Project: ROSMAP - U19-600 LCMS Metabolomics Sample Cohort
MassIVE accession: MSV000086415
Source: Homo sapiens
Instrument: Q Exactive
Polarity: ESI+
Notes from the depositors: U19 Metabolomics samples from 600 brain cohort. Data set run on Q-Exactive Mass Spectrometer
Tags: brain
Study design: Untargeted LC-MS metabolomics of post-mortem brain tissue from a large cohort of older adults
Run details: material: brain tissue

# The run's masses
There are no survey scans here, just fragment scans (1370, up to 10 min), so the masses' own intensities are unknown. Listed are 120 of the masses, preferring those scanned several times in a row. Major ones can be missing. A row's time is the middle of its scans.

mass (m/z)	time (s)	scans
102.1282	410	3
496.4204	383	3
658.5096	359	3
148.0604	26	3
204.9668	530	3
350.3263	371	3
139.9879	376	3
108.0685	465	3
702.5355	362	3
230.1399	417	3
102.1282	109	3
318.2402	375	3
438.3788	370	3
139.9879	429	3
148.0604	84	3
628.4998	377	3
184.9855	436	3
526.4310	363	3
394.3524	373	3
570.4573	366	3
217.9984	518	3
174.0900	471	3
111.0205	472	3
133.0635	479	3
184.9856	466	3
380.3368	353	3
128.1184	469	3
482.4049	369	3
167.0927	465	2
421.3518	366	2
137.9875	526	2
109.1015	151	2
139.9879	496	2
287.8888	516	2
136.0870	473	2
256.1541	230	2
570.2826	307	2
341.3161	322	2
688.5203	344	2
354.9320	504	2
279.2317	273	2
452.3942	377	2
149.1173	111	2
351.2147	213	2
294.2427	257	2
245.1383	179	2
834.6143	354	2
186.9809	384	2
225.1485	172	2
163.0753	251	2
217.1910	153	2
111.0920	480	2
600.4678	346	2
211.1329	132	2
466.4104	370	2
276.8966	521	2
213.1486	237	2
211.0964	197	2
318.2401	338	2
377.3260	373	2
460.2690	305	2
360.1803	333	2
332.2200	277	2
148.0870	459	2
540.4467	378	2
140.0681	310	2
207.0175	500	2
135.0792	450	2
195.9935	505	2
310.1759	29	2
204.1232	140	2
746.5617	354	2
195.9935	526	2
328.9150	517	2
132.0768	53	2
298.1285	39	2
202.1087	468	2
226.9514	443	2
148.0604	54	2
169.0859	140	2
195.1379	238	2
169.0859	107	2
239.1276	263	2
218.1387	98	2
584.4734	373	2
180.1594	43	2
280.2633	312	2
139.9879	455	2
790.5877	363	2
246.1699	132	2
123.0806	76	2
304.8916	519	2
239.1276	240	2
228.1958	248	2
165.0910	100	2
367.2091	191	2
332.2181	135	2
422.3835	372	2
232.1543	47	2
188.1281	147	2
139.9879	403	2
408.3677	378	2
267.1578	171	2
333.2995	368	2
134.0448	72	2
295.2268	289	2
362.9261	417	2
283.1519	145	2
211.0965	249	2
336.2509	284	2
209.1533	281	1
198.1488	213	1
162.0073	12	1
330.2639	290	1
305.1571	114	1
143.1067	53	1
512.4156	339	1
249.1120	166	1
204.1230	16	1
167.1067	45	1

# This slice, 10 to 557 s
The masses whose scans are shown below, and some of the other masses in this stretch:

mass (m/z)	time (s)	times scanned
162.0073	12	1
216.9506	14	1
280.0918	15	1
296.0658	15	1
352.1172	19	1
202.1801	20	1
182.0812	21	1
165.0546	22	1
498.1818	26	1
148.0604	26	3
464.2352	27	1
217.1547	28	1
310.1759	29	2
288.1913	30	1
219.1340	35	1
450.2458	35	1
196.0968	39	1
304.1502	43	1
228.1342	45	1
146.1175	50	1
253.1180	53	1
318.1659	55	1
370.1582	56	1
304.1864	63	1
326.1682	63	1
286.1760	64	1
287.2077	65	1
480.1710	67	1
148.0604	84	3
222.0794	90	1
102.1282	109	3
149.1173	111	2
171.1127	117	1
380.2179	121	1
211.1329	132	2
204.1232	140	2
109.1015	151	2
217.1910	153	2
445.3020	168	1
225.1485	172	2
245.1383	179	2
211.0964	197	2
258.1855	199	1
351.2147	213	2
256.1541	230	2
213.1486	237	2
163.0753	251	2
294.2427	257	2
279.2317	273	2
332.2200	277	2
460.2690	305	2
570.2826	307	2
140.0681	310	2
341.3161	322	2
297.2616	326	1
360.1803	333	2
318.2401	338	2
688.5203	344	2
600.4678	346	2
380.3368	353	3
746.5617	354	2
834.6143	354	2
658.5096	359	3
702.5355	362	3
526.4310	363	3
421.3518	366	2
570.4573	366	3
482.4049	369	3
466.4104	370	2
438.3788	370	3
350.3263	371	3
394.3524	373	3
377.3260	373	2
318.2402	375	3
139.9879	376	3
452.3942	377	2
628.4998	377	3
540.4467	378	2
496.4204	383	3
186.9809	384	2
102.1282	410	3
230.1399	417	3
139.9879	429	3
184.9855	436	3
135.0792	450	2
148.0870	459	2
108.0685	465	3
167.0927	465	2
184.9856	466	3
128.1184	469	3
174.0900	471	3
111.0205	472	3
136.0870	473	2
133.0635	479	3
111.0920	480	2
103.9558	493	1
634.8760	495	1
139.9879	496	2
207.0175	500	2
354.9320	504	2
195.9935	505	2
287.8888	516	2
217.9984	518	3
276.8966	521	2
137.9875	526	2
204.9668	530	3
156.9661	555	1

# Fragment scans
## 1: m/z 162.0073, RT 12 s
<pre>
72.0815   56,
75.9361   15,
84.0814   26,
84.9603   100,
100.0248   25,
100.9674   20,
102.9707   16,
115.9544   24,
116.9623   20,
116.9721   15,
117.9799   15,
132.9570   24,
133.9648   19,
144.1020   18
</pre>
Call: Likely inorganic or metal-containing ion. This scan alone may not settle the call.

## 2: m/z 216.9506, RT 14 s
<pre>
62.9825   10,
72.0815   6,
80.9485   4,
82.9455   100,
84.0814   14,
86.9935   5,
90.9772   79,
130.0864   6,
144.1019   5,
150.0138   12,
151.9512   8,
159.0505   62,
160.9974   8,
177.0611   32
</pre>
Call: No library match. No confident formula.

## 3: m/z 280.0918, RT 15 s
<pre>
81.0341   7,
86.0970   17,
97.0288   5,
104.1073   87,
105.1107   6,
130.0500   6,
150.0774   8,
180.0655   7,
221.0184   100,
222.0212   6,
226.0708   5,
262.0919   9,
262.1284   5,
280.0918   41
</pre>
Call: Likely Glycero-3-phosphocholine, C[N+](C)(C)CCOP(=O)([O-])OCC(O)CO (C8H20NO6P, [M+Na]+). Likely class: Glycerophospholipids.
Peak assignments:
  81.0341 C5H5O+
  86.0970 C5H12N+ (C3H8NaO6P lost)
  97.0288 C5H5O2+
  104.1073 C5H14NO+ choline
  130.0500 C5H8NO3+
  221.0184 C5H11NaO6P+ from *CCOP(=O)([O-])OCC(O)CO
  280.0918 C8H20NNaO6P+ (precursor)
Ranked candidates for C8H20NO6P [M+Na]+:
  Glycero-3-phosphocholine, C[N+](C)(C)CCOP(=O)([O-])OCC(O)CO: 0.80
  not listed: 0.20

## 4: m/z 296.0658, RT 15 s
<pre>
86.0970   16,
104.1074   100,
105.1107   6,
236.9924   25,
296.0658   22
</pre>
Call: Comes out with scan 3, and the two masses fit one molecule, C8H20NO6P, as [M+Na]+ there and [M+K]+ here. [M+K]+ of C8H20NO6P: Glycero-3-phosphocholine, C[N+](C)(C)CCOP(=O)([O-])OCC(O)CO. Likely class: Glycerophospholipids.
Peak assignments:
  86.0970 C5H12N+
  104.1074 C5H14NO+ choline
  236.9924 C5H11KO6P+ from *CCOP(=O)([O-])OCC(O)CO
  296.0658 C8H20KNO6P+ (precursor)
Ranked candidates for C8H20NO6P [M+K]+:
  Glycero-3-phosphocholine, C[N+](C)(C)CCOP(=O)([O-])OCC(O)CO: 0.95
  not listed: 0.05

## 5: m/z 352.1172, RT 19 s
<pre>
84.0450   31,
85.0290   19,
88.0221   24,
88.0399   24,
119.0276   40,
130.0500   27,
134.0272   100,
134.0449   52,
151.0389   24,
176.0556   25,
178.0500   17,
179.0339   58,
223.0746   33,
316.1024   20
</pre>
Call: C12H22N3O7S+; most likely C12H21N3O7S as [M+H]+. No structure assigned. Likely class: Carboxylic acids and derivatives.
Peak assignments:
  84.0450 C4H6NO+
  85.0290 C4H5O2+
  88.0221 C3H6NS+
  88.0399 C3H6NO2+
  119.0276 C3H7N2OS+
  130.0500 C5H8NO3+
  134.0272 C4H8NO2S+
  134.0449 C4H8NO4+
  151.0389 C8H7O3+
  176.0556 C6H10NO5+ (C6H12N2O2S lost)
  178.0500 C9H8NO3+
  179.0339 C9H7O4+
  223.0746 C7H15N2O4S+ (C5H7NO3 lost)
Ranked candidates for C12H21N3O7S [M+H]+:
  NC(CCC(=O)NC(CCSCC(N)C(=O)O)C(=O)O)C(=O)O (in silico): 0.12
  not listed: 0.88

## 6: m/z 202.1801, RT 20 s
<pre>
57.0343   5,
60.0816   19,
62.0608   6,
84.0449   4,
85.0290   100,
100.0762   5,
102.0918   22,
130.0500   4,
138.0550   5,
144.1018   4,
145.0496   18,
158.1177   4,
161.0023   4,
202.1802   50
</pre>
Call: Ion formula C11H24NO2+; adduct and structure open.
Peak assignments:
  57.0343 C3H5O+ (C8H19NO lost)
  60.0816 C3H10N+ (C8H14O2 lost)
  62.0608 C2H8NO+ (C9H16O lost)
  85.0290 C4H5O2+
  100.0762 C5H10NO+ (C6H14O lost)
  102.0918 C5H12NO+ (C6H12O lost)
  158.1177 C8H16NO2+ (C3H8 lost)
  202.1802 C11H24NO2+ (precursor)

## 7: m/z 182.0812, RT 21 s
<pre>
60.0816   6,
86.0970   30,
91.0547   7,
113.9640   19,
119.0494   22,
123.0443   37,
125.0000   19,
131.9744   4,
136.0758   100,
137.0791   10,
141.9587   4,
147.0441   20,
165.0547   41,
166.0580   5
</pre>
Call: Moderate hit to Tyrosine, NC(Cc1ccc(O)cc1)C(=O)O; C9H11NO3 as [M+H]+. The formula is firmer than the structure. Class: Carboxylic acids and derivatives.
Peak assignments:
  91.0547 C7H7+ (C2H5NO3 lost)
  119.0494 C8H7O+ (CH5NO2 lost)
  123.0443 C7H7O2+ (C2H5NO lost)
  136.0758 C8H10NO+ (CH2O2 lost)
  147.0441 C9H7O2+ (H2O + NH3 lost)
  165.0547 C9H9O3+ (NH3 lost)

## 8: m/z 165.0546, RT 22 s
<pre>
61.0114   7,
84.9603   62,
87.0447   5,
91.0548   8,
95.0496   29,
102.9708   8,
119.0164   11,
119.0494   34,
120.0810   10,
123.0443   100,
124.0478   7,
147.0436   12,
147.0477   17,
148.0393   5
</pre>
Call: Appears at about the same time as scan 7, and together they fit one molecule, C9H11NO3, as [M+H]+ there and [M+H-NH3]+ here. The ion is then C9H9O3+.
Peak assignments:
  91.0548 C7H7+ (C2H2O3 lost)
  95.0496 C6H7O+ (C3H2O2 lost)
  119.0494 C8H7O+ (CH2O2 lost)
  123.0443 C7H7O2+ (C2H2O lost)
  147.0436 C9H7O2+ (H2O lost)

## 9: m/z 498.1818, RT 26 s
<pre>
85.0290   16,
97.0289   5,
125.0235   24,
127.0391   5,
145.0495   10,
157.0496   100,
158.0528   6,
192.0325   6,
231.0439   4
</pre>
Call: C19H32NO14+; most likely C19H28O14 as [M+NH4]+. No structure assigned.
Peak assignments:
  85.0290 C4H5O2+
  97.0289 C5H5O2+
  125.0235 C6H5O3+
  127.0391 C6H7O3+
  145.0495 C6H9O4+
  157.0496 C7H9O4+
Ranked candidates for C19H28O14 [M+NH4]+:
  COc1cc(OC2OC(COC3OC(CO)C(O)C(O)C3O)C(O)C(O)C2O)cc(O)c1O (in silico): 0.09
  COc1c(O)cc(OC2OC(COC3OC(CO)C(O)C(O)C3O)C(O)C(O)C2O)cc1O (in silico): 0.04
  not listed: 0.87

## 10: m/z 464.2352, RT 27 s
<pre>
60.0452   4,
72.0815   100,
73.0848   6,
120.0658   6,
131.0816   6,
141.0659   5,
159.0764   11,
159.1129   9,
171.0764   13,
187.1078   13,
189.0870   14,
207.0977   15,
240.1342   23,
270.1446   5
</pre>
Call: C18H34N5O9+; most likely C18H33N5O9 as [M+H]+. No structure assigned. Likely class: Polypeptides.
Peak assignments:
  60.0452 C2H6NO+
  72.0815 C4H10N+
  120.0658 C4H10NO3+
  131.0816 C5H11N2O2+
  141.0659 C6H9N2O2+
  159.0764 C6H11N2O3+
  159.1129 C7H15N2O2+
  171.0764 C7H11N2O3+
  187.1078 C8H15N2O3+
  189.0870 C7H13N2O4+
  207.0977 C7H15N2O5+
  240.1342 C11H18N3O3+
  270.1446 C12H20N3O4+ (C6H14N2O5 lost)
Ranked candidates for C18H33N5O9 [M+H]+:
  CC(N)C(=O)NC(CO)C(=O)NC(C(=O)NC(CO)C(=O)NC(C(=O)O)C(C)O)C(C)C (in silico): 0.12
  not listed: 0.88

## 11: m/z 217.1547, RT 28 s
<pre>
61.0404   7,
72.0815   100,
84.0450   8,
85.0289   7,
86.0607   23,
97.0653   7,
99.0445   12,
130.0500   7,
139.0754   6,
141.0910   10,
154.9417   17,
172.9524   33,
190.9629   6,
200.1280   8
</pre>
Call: C10H21N2O3+; most likely C10H20N2O3 as [M+H]+. No structure assigned. Likely class: Carboxylic acids and derivatives.
Peak assignments:
  72.0815 C4H10N+ (C6H11NO3 lost)
  84.0450 C4H6NO+ (C6H15NO2 lost)
  85.0289 C4H5O2+ (C6H16N2O lost)
  86.0607 C4H8NO+ (C6H13NO2 lost)
  97.0653 C6H9O+ (C4H12N2O2 lost)
  99.0445 C5H7O2+ (C5H14N2O lost)
  130.0500 C5H8NO3+ (C5H13N lost)
  139.0754 C8H11O2+
  141.0910 C8H13O2+ (C2H8N2O lost)
  200.1280 C10H18NO3+ (NH3 lost)
Ranked candidates for C10H20N2O3 [M+H]+:
  Valylvaline, CC(C)C(N)C(=O)NC(C(=O)O)C(C)C: 0.19
  not listed: 0.81

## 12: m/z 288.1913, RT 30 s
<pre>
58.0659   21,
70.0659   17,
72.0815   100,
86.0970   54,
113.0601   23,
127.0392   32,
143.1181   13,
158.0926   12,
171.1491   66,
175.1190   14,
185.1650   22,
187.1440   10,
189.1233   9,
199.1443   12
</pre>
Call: C13H26N3O4+; most likely C13H25N3O4 as [M+H]+. No structure assigned. Likely class: Polypeptides.
Peak assignments:
  58.0659 C3H8N+
  70.0659 C4H8N+
  72.0815 C4H10N+
  86.0970 C5H12N+
  113.0601 C6H9O2+ (C7H17N3O2 lost)
  127.0392 C6H7O3+ (C7H19N3O lost)
  143.1181 C7H15N2O+ (C6H11NO3 lost)
  158.0926 C6H12N3O2+ (C7H14O2 lost)
  171.1491 C9H19N2O+ (C4H7NO3 lost)
  185.1650 C10H21N2O+ (C3H5NO3 lost)
  187.1440 C9H19N2O2+ (C4H7NO2 lost)
  189.1233 C8H17N2O3+ (C5H9NO lost)
  199.1443 C10H19N2O2+ (C3H7NO2 lost)

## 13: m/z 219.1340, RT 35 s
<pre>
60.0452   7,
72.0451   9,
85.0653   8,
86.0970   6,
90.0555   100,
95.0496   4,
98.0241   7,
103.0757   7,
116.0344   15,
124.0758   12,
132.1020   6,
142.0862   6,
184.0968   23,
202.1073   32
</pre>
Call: C9H19N2O4+; most likely C9H18N2O4 as [M+H]+. No structure assigned. Likely class: Carboxylic acids and derivatives.
Peak assignments:
  60.0452 C2H6NO+ (C7H13NO3 lost)
  72.0451 C3H6NO+ (C6H13NO3 lost)
  85.0653 C5H9O+ (C4H10N2O3 lost)
  86.0970 C5H12N+ (C4H7NO4 lost)
  90.0555 C3H8NO2+ (C6H11NO2 lost)
  98.0241 C4H4NO2+
  103.0757 C5H11O2+ (C4H8N2O2 lost)
  116.0344 C4H6NO3+ (C5H13NO lost)
  124.0758 C7H10NO+
  132.1020 C6H14NO2+ (C3H5NO2 lost)
  142.0862 C7H12NO2+ (C2H7NO2 lost)
  184.0968 C9H14NO3+ (H2O + NH3 lost)
  202.1073 C9H16NO4+ (NH3 lost)
Ranked candidates for C9H18N2O4 [M+H]+:
  Pantothenamide, CC(C)(CO)C(O)C(=O)NCCC(N)=O: 0.47
  CC(C)(CN)C(O)C(=O)NCCC(=O)O: 0.04
  not listed: 0.49

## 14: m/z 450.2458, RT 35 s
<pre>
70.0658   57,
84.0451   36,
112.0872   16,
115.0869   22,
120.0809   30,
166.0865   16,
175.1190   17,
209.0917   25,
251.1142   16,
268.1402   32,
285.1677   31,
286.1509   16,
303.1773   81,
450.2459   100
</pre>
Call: Ion formula C20H32N7O5+; adduct and structure open. Likely class: Polypeptides.
Peak assignments:
  70.0658 C4H8N+
  84.0451 C4H6NO+
  112.0872 C5H10N3+
  115.0869 C5H11N2O+
  120.0809 C8H10N+
  166.0865 C9H12NO2+
  175.1190 C6H15N4O2+
  251.1142 C11H15N4O3+ (C9H17N3O2 lost)
  268.1402 C11H18N5O3+ (C9H14N2O2 lost)
  285.1677 C11H21N6O3+ (C9H11NO2 lost)
  286.1509 C11H20N5O4+ (C9H12N2O lost)
  450.2459 C20H32N7O5+ (precursor)

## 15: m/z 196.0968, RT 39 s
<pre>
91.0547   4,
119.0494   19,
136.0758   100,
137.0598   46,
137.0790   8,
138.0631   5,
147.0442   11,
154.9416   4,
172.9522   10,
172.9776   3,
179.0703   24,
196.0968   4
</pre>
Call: [M+H]+ of C10H13NO3. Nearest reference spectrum Tyrosine methyl ester, COC(=O)C(N)Cc1ccc(O)cc1; the fit is partial, so an isomer is as likely. Belongs to Carboxylic acids and derivatives.
Peak assignments:
  91.0547 C7H7+ (C3H7NO3 lost)
  119.0494 C8H7O+ (C2H7NO2 lost)
  136.0758 C8H10NO+ (C2H4O2 lost)
  137.0598 C8H9O2+ (C2H5NO lost)
  147.0442 C9H7O2+
  179.0703 C10H11O3+ (NH3 lost)
  196.0968 C10H14NO3+ (precursor)

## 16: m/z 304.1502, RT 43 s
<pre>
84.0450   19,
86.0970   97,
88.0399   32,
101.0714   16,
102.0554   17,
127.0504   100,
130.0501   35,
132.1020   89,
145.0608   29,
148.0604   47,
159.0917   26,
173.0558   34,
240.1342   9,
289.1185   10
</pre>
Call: C12H22N3O6+; most likely C12H21N3O6 as [M+H]+. No structure assigned.
Peak assignments:
  84.0450 C4H6NO+
  86.0970 C5H12N+
  88.0399 C3H6NO2+
  101.0714 C4H9N2O+
  102.0554 C4H8NO2+
  127.0504 C5H7N2O2+ (C7H15NO4 lost)
  130.0501 C5H8NO3+ (C7H14N2O3 lost)
  132.1020 C6H14NO2+ (C6H8N2O4 lost)
  145.0608 C5H9N2O3+ (C7H13NO3 lost)
  148.0604 C5H10NO4+ (C7H12N2O2 lost)
  159.0917 C10H11N2+
  173.0558 C6H9N2O4+ (C6H13NO2 lost)
  240.1342 C11H18N3O3+ (CH2O2 + H2O lost)
Ranked candidates for C12H21N3O6 [M+H]+:
  Gly-Asp-Ile, CCC(C)C(NC(=O)C(CC(=O)O)NC(=O)CN)C(=O)O: 0.12
  Gly-Asp-Leu, CC(C)CC(NC(=O)C(CC(=O)O)NC(=O)CN)C(=O)O: 0.07
  not listed: 0.81

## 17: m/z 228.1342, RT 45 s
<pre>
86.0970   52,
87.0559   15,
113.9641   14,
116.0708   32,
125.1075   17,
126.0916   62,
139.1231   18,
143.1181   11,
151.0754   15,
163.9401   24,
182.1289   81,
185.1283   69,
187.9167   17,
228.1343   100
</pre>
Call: C10H18N3O3+; most likely C10H17N3O3 as [M+H]+. No structure assigned.
Peak assignments:
  86.0970 C5H12N+ (C5H6N2O3 lost)
  87.0559 C3H7N2O+ (C7H11NO2 lost)
  116.0708 C5H10NO2+ (C5H8N2O lost)
  125.1075 C7H13N2+ (C3H5NO3 lost)
  126.0916 C7H12NO+ (C3H6N2O2 lost)
  139.1231 C8H15N2+ (C2H3NO3 lost)
  143.1181 C7H15N2O+ (C3H3NO2 lost)
  151.0754 C9H11O2+ (CH7N3O lost)
  182.1289 C9H16N3O+ (CH2O2 lost)
  185.1283 C9H17N2O2+ (HNCO lost)
  228.1343 C10H18N3O3+ (precursor)

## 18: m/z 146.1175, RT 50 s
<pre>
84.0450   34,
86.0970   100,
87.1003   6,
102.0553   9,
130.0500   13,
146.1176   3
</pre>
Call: Ion formula C7H16NO2+; adduct and structure open.
Peak assignments:
  84.0450 C4H6NO+
  86.0970 C5H12N+ (C2H4O2 lost)
  102.0553 C4H8NO2+ (C3H8 lost)
  146.1176 C7H16NO2+ (precursor)

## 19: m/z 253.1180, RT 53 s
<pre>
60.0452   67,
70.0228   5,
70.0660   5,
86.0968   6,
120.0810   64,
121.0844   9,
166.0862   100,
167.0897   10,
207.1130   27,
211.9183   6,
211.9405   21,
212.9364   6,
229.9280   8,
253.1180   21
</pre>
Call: [M+H]+ of C12H16N2O4: Ser-phe, NC(CO)C(=O)NC(Cc1ccccc1)C(=O)O, or an isomer much like it. Likely class: Carboxylic acids and derivatives.
Peak assignments:
  60.0452 C2H6NO+ (C10H11NO3 lost)
  70.0660 C4H8N+ (C8H9NO4 lost)
  86.0968 C5H12N+ (C7H5NO4 lost)
  120.0810 C8H10N+ (C4H7NO4 lost)
  166.0862 C9H12NO2+ (C3H5NO2 lost)
  207.1130 C11H15N2O2+ (CH2O2 lost)
  253.1180 C12H17N2O4+ (precursor)

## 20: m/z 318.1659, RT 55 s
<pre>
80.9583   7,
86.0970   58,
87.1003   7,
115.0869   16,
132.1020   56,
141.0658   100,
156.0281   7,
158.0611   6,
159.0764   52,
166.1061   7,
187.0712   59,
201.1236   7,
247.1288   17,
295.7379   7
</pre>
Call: [M+H]+ of C13H23N3O6; a weak lead is Gly-Glu-Leu, CC(C)CC(NC(=O)C(CCC(=O)O)NC(=O)CN)C(=O)O or something close to it. Likely class: Carboxylic acids and derivatives.
Peak assignments:
  86.0970 C5H12N+
  115.0869 C5H11N2O+
  132.1020 C6H14NO2+ (C7H10N2O4 lost)
  141.0658 C6H9N2O2+ (C7H15NO4 lost)
  158.0611 C10H8NO+
  159.0764 C6H11N2O3+ (C7H13NO3 lost)
  187.0712 C7H11N2O4+ (C6H13NO2 lost)
  201.1236 C9H17N2O3+ (C4H7NO3 lost)
  247.1288 C10H19N2O5+ (C3H5NO lost)
Ranked candidates for C13H23N3O6 [M+H]+:
  Gly-Glu-Leu, CC(C)CC(NC(=O)C(CCC(=O)O)NC(=O)CN)C(=O)O: 0.33
  Gly-Glu-Ile, CCC(C)C(NC(=O)C(CCC(=O)O)NC(=O)CN)C(=O)O: 0.09
  not listed: 0.58

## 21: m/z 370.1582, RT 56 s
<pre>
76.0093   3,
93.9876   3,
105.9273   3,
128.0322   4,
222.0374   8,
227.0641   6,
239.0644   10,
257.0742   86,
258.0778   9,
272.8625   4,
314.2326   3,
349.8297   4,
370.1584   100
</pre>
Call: C14H25N3NaO7+; most likely C14H25N3O7 as [M+Na]+. No structure assigned.
Peak assignments:
  128.0322 C3H7NNaO3+
  222.0374 C8H9NNaO5+ (C6H16N2O2 lost)
  227.0641 C7H12N2NaO5+ (C7H13NO2 lost)
  239.0644 C8H12N2NaO5+ (C6H13NO2 lost)
  257.0742 C8H14N2NaO6+ (C6H11NO lost)
  370.1584 C14H25N3NaO7+ (precursor)

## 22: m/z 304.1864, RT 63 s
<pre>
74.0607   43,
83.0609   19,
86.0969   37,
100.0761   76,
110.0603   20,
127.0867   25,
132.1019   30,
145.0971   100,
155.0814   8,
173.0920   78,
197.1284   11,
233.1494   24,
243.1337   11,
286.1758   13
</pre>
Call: C13H26N3O5+; most likely C13H25N3O5 as [M+H]+. No structure assigned. Likely class: Polypeptides.
Peak assignments:
  74.0607 C3H8NO+
  83.0609 C4H7N2+
  86.0969 C5H12N+
  100.0761 C5H10NO+
  110.0603 C6H8NO+ (C7H18N2O4 lost)
  127.0867 C6H11N2O+ (C7H15NO4 lost)
  132.1019 C6H14NO2+ (C7H12N2O3 lost)
  145.0971 C6H13N2O2+ (C7H13NO3 lost)
  155.0814 C7H11N2O2+ (C6H15NO3 lost)
  173.0920 C7H13N2O3+ (C6H13NO2 lost)
  197.1284 C10H17N2O2+ (C3H9NO3 lost)
  233.1494 C10H21N2O4+ (C3H5NO lost)
  243.1337 C11H19N2O4+ (C2H7NO lost)
Ranked candidates for C13H25N3O5 [M+H]+:
  Ala-Thr-Leu, CC(C)CC(NC(=O)C(NC(=O)C(C)N)C(C)O)C(=O)O: 0.11
  Thr-Ala-Leu, CC(C)CC(NC(=O)C(C)NC(=O)C(N)C(C)O)C(=O)O: 0.06
  Ala-Thr-Ile, CCC(C)C(NC(=O)C(NC(=O)C(C)N)C(C)O)C(=O)O: 0.04
  not listed: 0.79

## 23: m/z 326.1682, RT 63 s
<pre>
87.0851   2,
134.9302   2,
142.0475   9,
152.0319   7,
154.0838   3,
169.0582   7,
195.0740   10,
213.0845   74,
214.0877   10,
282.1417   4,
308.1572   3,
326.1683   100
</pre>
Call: Comes out with scan 22, and together they fit one molecule, C13H25N3O5, as [M+H]+ there and [M+Na]+ here. The ion is then C13H25N3NaO5+.
Peak assignments:
  142.0475 C4H9NNaO3+ (C9H16N2O2 lost)
  152.0319 C5H7NNaO3+ (C8H18N2O2 lost)
  154.0838 C6H13NNaO2+ (C7H12N2O3 lost)
  169.0582 C5H10N2NaO3+ (C8H15NO2 lost)
  195.0740 C7H12N2NaO3+ (C6H13NO2 lost)
  213.0845 C7H14N2NaO4+ (C6H11NO lost)
  326.1683 C13H25N3NaO5+ (precursor)

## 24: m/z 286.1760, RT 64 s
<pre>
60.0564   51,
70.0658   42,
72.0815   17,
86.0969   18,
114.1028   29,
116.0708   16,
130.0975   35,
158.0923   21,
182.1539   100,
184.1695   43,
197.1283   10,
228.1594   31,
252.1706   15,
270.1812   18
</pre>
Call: Ion formula C13H24N3O4+; adduct and structure open. This ion alone may not settle the call.
Peak assignments:
  70.0658 C4H8N+
  72.0815 C4H10N+
  86.0969 C5H12N+
  114.1028 C5H12N3+ (C8H12O4 lost)
  116.0708 C5H10NO2+ (C8H14N2O2 lost)
  130.0975 C5H12N3O+ (C8H12O3 lost)
  158.0923 C6H12N3O2+ (C7H12O2 lost)
  182.1539 C11H20NO+ (C2H4N2O3 lost)
  184.1695 C11H22NO+ (C2H2N2O3 lost)
  197.1283 C10H17N2O2+ (C3H7NO2 lost)
  228.1594 C12H22NO3+ (CH2N2O lost)

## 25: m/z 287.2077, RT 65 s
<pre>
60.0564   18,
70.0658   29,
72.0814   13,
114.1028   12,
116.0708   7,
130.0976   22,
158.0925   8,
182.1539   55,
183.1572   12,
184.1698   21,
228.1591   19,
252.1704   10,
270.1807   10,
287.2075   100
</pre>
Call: C13H27N4O3+; most likely C13H26N4O3 as [M+H]+. No structure assigned.
Peak assignments:
  70.0658 C4H8N+
  72.0814 C4H10N+
  114.1028 C5H12N3+ (C8H15NO3 lost)
  116.0708 C5H10NO2+ (C8H17N3O lost)
  130.0976 C5H12N3O+ (C8H15NO2 lost)
  158.0925 C6H12N3O2+ (C7H15NO lost)
  182.1539 C11H20NO+ (C2H7N3O2 lost)
  184.1698 C11H22NO+ (C2H5N3O2 lost)
  228.1591 C12H22NO3+ (CH5N3 lost)
  252.1704 C13H22N3O2+ (H2O + NH3 lost)
  287.2075 C13H27N4O3+ (precursor)

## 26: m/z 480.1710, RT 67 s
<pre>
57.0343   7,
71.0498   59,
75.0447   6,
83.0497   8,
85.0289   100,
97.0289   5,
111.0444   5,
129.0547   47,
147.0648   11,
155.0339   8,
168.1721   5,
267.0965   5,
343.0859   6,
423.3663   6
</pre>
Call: C19H30NO13+; most likely C19H26O13 as [M+NH4]+. No structure assigned. Likely class: Organooxygen compounds.
Peak assignments:
  57.0343 C3H5O+
  71.0498 C4H7O+
  75.0447 C3H7O2+
  83.0497 C5H7O+
  85.0289 C4H5O2+
  97.0289 C5H5O2+
  111.0444 C6H7O2+
  129.0547 C6H9O3+
  147.0648 C6H11O4+
  155.0339 C7H7O4+

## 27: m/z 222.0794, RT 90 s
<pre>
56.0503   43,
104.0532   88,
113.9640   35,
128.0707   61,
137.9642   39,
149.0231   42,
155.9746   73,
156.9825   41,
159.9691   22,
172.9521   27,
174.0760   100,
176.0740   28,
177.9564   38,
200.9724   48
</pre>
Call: [M+H]+ of C8H15NO4S; a weak lead is N-lactoyl-Methionine, CSCCC(NC(=O)C(C)O)C(=O)O or something close to it. Likely class: Carboxylic acids and derivatives.
Peak assignments:
  56.0503 C3H6N+ (C5H10O4S lost)
  104.0532 C4H10NS+ (C4H6O4 lost)
  113.9640 C3NO2S+
  128.0707 C6H10NO2+ (C2H6O2S lost)
  174.0760 C7H12NO4+ (CH4S lost)
  176.0740 C7H14NO2S+ (CH2O2 lost)
Ranked candidates for C8H15NO4S [M+H]+:
  N-lactoyl-Methionine, CSCCC(NC(=O)C(C)O)C(=O)O: 0.34
  not listed: 0.66

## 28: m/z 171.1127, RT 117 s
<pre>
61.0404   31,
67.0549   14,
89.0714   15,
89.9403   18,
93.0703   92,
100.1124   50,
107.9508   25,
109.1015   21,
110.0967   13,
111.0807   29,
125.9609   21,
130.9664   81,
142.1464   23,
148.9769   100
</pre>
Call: C8H15N2O2+; most likely C8H14N2O2 as [M+H]+. No structure assigned.

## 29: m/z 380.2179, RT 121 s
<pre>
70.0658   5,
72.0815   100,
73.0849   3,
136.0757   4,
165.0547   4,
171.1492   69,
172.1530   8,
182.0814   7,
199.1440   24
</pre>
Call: Likely Val-Val-Tyr, CC(C)C(N)C(=O)NC(C(=O)NC(Cc1ccc(O)cc1)C(=O)O)C(C)C or a close isomer (C19H29N3O5, [M+H]+). Likely class: Polypeptides.
Peak assignments:
  70.0658 C4H8N+
  72.0815 C4H10N+
  136.0757 C8H10NO+
  171.1492 C9H19N2O+
  182.0814 C9H12NO3+ (C10H18N2O2 lost)
  199.1440 C10H19N2O2+ (C9H11NO3 lost)

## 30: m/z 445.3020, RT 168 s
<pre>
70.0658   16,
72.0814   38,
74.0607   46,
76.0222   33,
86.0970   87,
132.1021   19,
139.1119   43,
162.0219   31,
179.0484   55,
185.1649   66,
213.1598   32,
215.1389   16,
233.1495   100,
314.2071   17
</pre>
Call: C21H41N4O6+; most likely C21H40N4O6 as [M+H]+. No structure assigned. This scan alone may not settle the call.
Peak assignments:
  70.0658 C4H8N+
  72.0814 C4H10N+
  74.0607 C3H8NO+
  86.0970 C5H12N+
  132.1021 C6H14NO2+
  139.1119 C9H15O+
  185.1649 C10H21N2O+
  213.1598 C11H21N2O2+
  215.1389 C10H19N2O3+
  233.1495 C10H21N2O4+

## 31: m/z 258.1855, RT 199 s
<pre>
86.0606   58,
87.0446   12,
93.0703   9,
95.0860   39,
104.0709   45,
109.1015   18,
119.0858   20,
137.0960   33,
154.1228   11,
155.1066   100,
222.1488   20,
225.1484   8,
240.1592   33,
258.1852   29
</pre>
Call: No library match. No confident formula. Small ions: 154.1228 C9H16NO+, 137.0960 C9H13O+, 119.0858 C9H11+, 109.1015 C8H13+, 95.0860 C7H11+, 93.0703 C7H9+, 86.0606 C4H8NO+.

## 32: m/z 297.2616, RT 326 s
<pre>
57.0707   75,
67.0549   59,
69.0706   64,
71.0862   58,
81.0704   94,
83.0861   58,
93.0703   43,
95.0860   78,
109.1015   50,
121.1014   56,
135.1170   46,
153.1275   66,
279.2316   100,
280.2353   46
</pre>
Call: Ion formula C18H34NO2+; adduct and structure open. The selected precursor is its M+1 isotope peak.

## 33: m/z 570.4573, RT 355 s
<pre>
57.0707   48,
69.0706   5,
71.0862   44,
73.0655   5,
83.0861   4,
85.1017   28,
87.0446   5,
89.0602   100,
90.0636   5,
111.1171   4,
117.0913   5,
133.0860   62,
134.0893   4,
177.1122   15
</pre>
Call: [M+NH4]+ of C29H60O9; a weak lead is CCCCCCCCCCCCCOCCOCCOCCOCCOCCOCCOCCOCCO or something close to it. Likely class: Organooxygen compounds.
Peak assignments:
  57.0707 C4H9+
  69.0706 C5H9+
  71.0862 C5H11+
  73.0655 C4H9O+
  85.1017 C6H13+
  87.0446 C4H7O2+
  89.0602 C4H9O2+
  117.0913 C6H13O2+
  133.0860 C6H13O3+
  177.1122 C8H17O4+
Ranked candidates for C29H60O9 [M+NH4]+:
  CCCCCCCCCCCCCOCCOCCOCCOCCOCCOCCOCCOCCO: 0.41
  CC(C)CCCCCCCCCCOCCOCCOCCOCCOCCOCCOCCOCCO: 0.10
  not listed: 0.49

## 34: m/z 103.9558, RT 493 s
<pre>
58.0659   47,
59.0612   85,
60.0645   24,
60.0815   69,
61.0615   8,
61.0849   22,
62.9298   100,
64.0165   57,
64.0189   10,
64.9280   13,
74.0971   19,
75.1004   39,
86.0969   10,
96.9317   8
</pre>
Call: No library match. No confident formula.

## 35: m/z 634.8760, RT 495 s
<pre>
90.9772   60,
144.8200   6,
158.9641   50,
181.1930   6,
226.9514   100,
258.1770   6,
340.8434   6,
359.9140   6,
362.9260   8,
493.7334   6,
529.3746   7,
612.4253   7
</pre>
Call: Likely salt cluster ion.

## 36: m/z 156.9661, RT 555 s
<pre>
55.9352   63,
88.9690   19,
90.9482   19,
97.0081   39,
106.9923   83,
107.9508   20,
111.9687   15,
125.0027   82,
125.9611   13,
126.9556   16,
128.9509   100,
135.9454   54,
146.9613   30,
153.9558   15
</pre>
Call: Likely inorganic or metal-containing ion.

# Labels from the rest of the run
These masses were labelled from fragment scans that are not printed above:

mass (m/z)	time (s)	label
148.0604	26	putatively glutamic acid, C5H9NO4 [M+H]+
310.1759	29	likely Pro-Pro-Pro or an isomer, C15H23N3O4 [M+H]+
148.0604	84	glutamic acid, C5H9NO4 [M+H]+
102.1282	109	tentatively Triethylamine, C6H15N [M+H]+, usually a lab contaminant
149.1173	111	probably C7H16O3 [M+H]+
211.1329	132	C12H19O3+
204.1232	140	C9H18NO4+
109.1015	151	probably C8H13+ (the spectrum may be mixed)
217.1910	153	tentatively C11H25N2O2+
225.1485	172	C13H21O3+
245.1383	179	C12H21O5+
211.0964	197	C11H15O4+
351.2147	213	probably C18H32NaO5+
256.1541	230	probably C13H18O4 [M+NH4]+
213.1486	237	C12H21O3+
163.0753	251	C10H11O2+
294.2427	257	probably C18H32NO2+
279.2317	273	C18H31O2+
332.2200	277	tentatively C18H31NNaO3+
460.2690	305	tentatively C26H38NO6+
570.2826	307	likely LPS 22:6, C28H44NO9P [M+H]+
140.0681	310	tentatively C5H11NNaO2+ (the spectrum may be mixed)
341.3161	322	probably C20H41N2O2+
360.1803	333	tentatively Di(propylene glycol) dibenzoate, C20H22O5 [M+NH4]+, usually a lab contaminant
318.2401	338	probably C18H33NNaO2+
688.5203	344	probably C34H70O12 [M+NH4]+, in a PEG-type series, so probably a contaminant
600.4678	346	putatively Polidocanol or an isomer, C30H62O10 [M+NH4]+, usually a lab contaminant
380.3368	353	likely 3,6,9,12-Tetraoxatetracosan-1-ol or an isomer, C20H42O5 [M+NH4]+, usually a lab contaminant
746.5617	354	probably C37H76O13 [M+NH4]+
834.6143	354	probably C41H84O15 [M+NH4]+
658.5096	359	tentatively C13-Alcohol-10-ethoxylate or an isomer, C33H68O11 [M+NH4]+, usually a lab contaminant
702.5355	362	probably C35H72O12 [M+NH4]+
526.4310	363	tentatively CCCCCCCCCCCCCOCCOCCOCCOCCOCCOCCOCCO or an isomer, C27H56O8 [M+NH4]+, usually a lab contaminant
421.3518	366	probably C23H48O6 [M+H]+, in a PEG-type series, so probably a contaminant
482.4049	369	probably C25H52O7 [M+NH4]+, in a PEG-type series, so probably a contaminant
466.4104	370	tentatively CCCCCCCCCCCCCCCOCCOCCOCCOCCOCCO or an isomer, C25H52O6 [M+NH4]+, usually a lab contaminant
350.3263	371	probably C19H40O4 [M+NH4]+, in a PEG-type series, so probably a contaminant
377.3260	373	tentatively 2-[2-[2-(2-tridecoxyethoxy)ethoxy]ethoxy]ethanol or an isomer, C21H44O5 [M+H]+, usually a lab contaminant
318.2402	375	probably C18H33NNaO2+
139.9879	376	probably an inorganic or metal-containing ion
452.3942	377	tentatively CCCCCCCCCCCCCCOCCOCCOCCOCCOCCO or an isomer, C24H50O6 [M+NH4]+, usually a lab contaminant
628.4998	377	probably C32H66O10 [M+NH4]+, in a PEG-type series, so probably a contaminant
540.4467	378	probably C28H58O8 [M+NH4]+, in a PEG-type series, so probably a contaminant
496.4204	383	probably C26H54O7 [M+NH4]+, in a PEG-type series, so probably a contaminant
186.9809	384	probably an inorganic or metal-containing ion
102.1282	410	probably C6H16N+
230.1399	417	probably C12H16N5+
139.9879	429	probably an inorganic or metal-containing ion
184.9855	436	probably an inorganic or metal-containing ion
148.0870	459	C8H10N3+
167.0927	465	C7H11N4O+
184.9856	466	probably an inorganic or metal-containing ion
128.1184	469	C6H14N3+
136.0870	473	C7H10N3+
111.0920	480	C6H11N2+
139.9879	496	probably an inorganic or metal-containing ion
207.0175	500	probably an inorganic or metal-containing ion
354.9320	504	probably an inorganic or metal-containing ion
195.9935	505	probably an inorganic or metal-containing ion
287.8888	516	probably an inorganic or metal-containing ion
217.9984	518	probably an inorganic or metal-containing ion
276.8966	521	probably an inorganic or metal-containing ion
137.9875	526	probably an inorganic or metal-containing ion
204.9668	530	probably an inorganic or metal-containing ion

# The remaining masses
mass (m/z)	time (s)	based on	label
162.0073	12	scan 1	probably an inorganic or metal-containing ion
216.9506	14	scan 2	unlabelled
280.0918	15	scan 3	likely Glycero-3-phosphocholine, C8H20NO6P [M+Na]+
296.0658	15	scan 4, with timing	probably [M+K]+ of the molecule that gives 280.0918 (likely Glycero-3-phosphocholine)
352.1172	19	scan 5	probably C12H21N3O7S [M+H]+
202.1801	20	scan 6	C11H24NO2+
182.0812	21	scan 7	tentatively Tyrosine or an isomer, C9H11NO3 [M+H]+
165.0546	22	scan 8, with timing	probably [M+H-NH3]+ of the molecule that gives 182.0812 (tentatively Tyrosine or an isomer)
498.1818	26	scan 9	probably C19H28O14 [M+NH4]+
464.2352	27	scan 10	probably C18H33N5O9 [M+H]+
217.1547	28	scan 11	probably C10H20N2O3 [M+H]+
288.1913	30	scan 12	probably C13H25N3O4 [M+H]+
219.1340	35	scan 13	probably C9H18N2O4 [M+H]+
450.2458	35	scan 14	C20H32N7O5+
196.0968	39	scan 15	tentatively Tyrosine methyl ester or an isomer, C10H13NO3 [M+H]+
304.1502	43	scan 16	probably C12H21N3O6 [M+H]+
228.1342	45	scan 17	probably C10H17N3O3 [M+H]+
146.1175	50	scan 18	C7H16NO2+
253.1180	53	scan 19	Ser-phe or an isomer, C12H16N2O4 [M+H]+
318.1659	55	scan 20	tentatively Gly-Glu-Leu or an isomer, C13H23N3O6 [M+H]+
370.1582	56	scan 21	probably C14H25N3O7 [M+Na]+
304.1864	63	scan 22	probably C13H25N3O5 [M+H]+
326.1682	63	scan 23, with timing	probably [M+Na]+ of the molecule that gives 304.1864 (C13H25N3O5)
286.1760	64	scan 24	probably C13H24N3O4+
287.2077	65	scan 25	probably C13H26N4O3 [M+H]+
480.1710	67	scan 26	probably C19H26O13 [M+NH4]+
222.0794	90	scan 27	tentatively N-lactoyl-Methionine or an isomer, C8H15NO4S [M+H]+
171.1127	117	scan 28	probably C8H14N2O2 [M+H]+
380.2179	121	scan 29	likely Val-Val-Tyr or an isomer, C19H29N3O5 [M+H]+
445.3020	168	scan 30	probably C21H40N4O6 [M+H]+
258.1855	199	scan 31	unlabelled
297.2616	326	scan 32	perhaps an isotope peak of C18H34NO2+
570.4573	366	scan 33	tentatively CCCCCCCCCCCCCOCCOCCOCCOCCOCCOCCOCCOCCO or an isomer, C29H60O9 [M+NH4]+, usually a lab contaminant
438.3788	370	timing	probably [M+NH4]+ of the molecule that gives 421.3518 (C23H48O6), in a PEG-type series, so probably a contaminant
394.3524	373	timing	probably [M+NH4]+ of the molecule that gives 377.3260 (C21H44O5), usually a lab contaminant
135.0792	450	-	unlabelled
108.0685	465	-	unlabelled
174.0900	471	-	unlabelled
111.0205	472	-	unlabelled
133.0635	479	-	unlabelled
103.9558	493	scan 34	unlabelled
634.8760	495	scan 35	probably a salt cluster ion
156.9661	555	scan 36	probably an inorganic or metal-containing ion

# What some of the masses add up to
- At 15 s, 2 masses probably come from one molecule, likely Glycero-3-phosphocholine (C8H20NO6P): 280.0918 [M+Na]+ and 296.0658 [M+K]+.
- At 21 s, 2 masses probably come from one molecule, tentatively Tyrosine or an isomer (C9H11NO3): 182.0812 [M+H]+ and 165.0546 [M+H-NH3]+.
- At 63 s, 2 masses probably come from one molecule, C13H25N3O5: 304.1864 [M+H]+ and 326.1682 [M+Na]+.
- At 366 s, 2 masses probably come from one molecule, C23H48O6, in a PEG-type series, so probably a contaminant: 421.3518 [M+H]+ and 438.3788 [M+NH4]+.
- At 373 s, 2 masses probably come from one molecule, tentatively 2-[2-[2-(2-tridecoxyethoxy)ethoxy]ethoxy]ethanol or an isomer (C21H44O5), usually a lab contaminant: 377.3260 [M+H]+ and 394.3524 [M+NH4]+.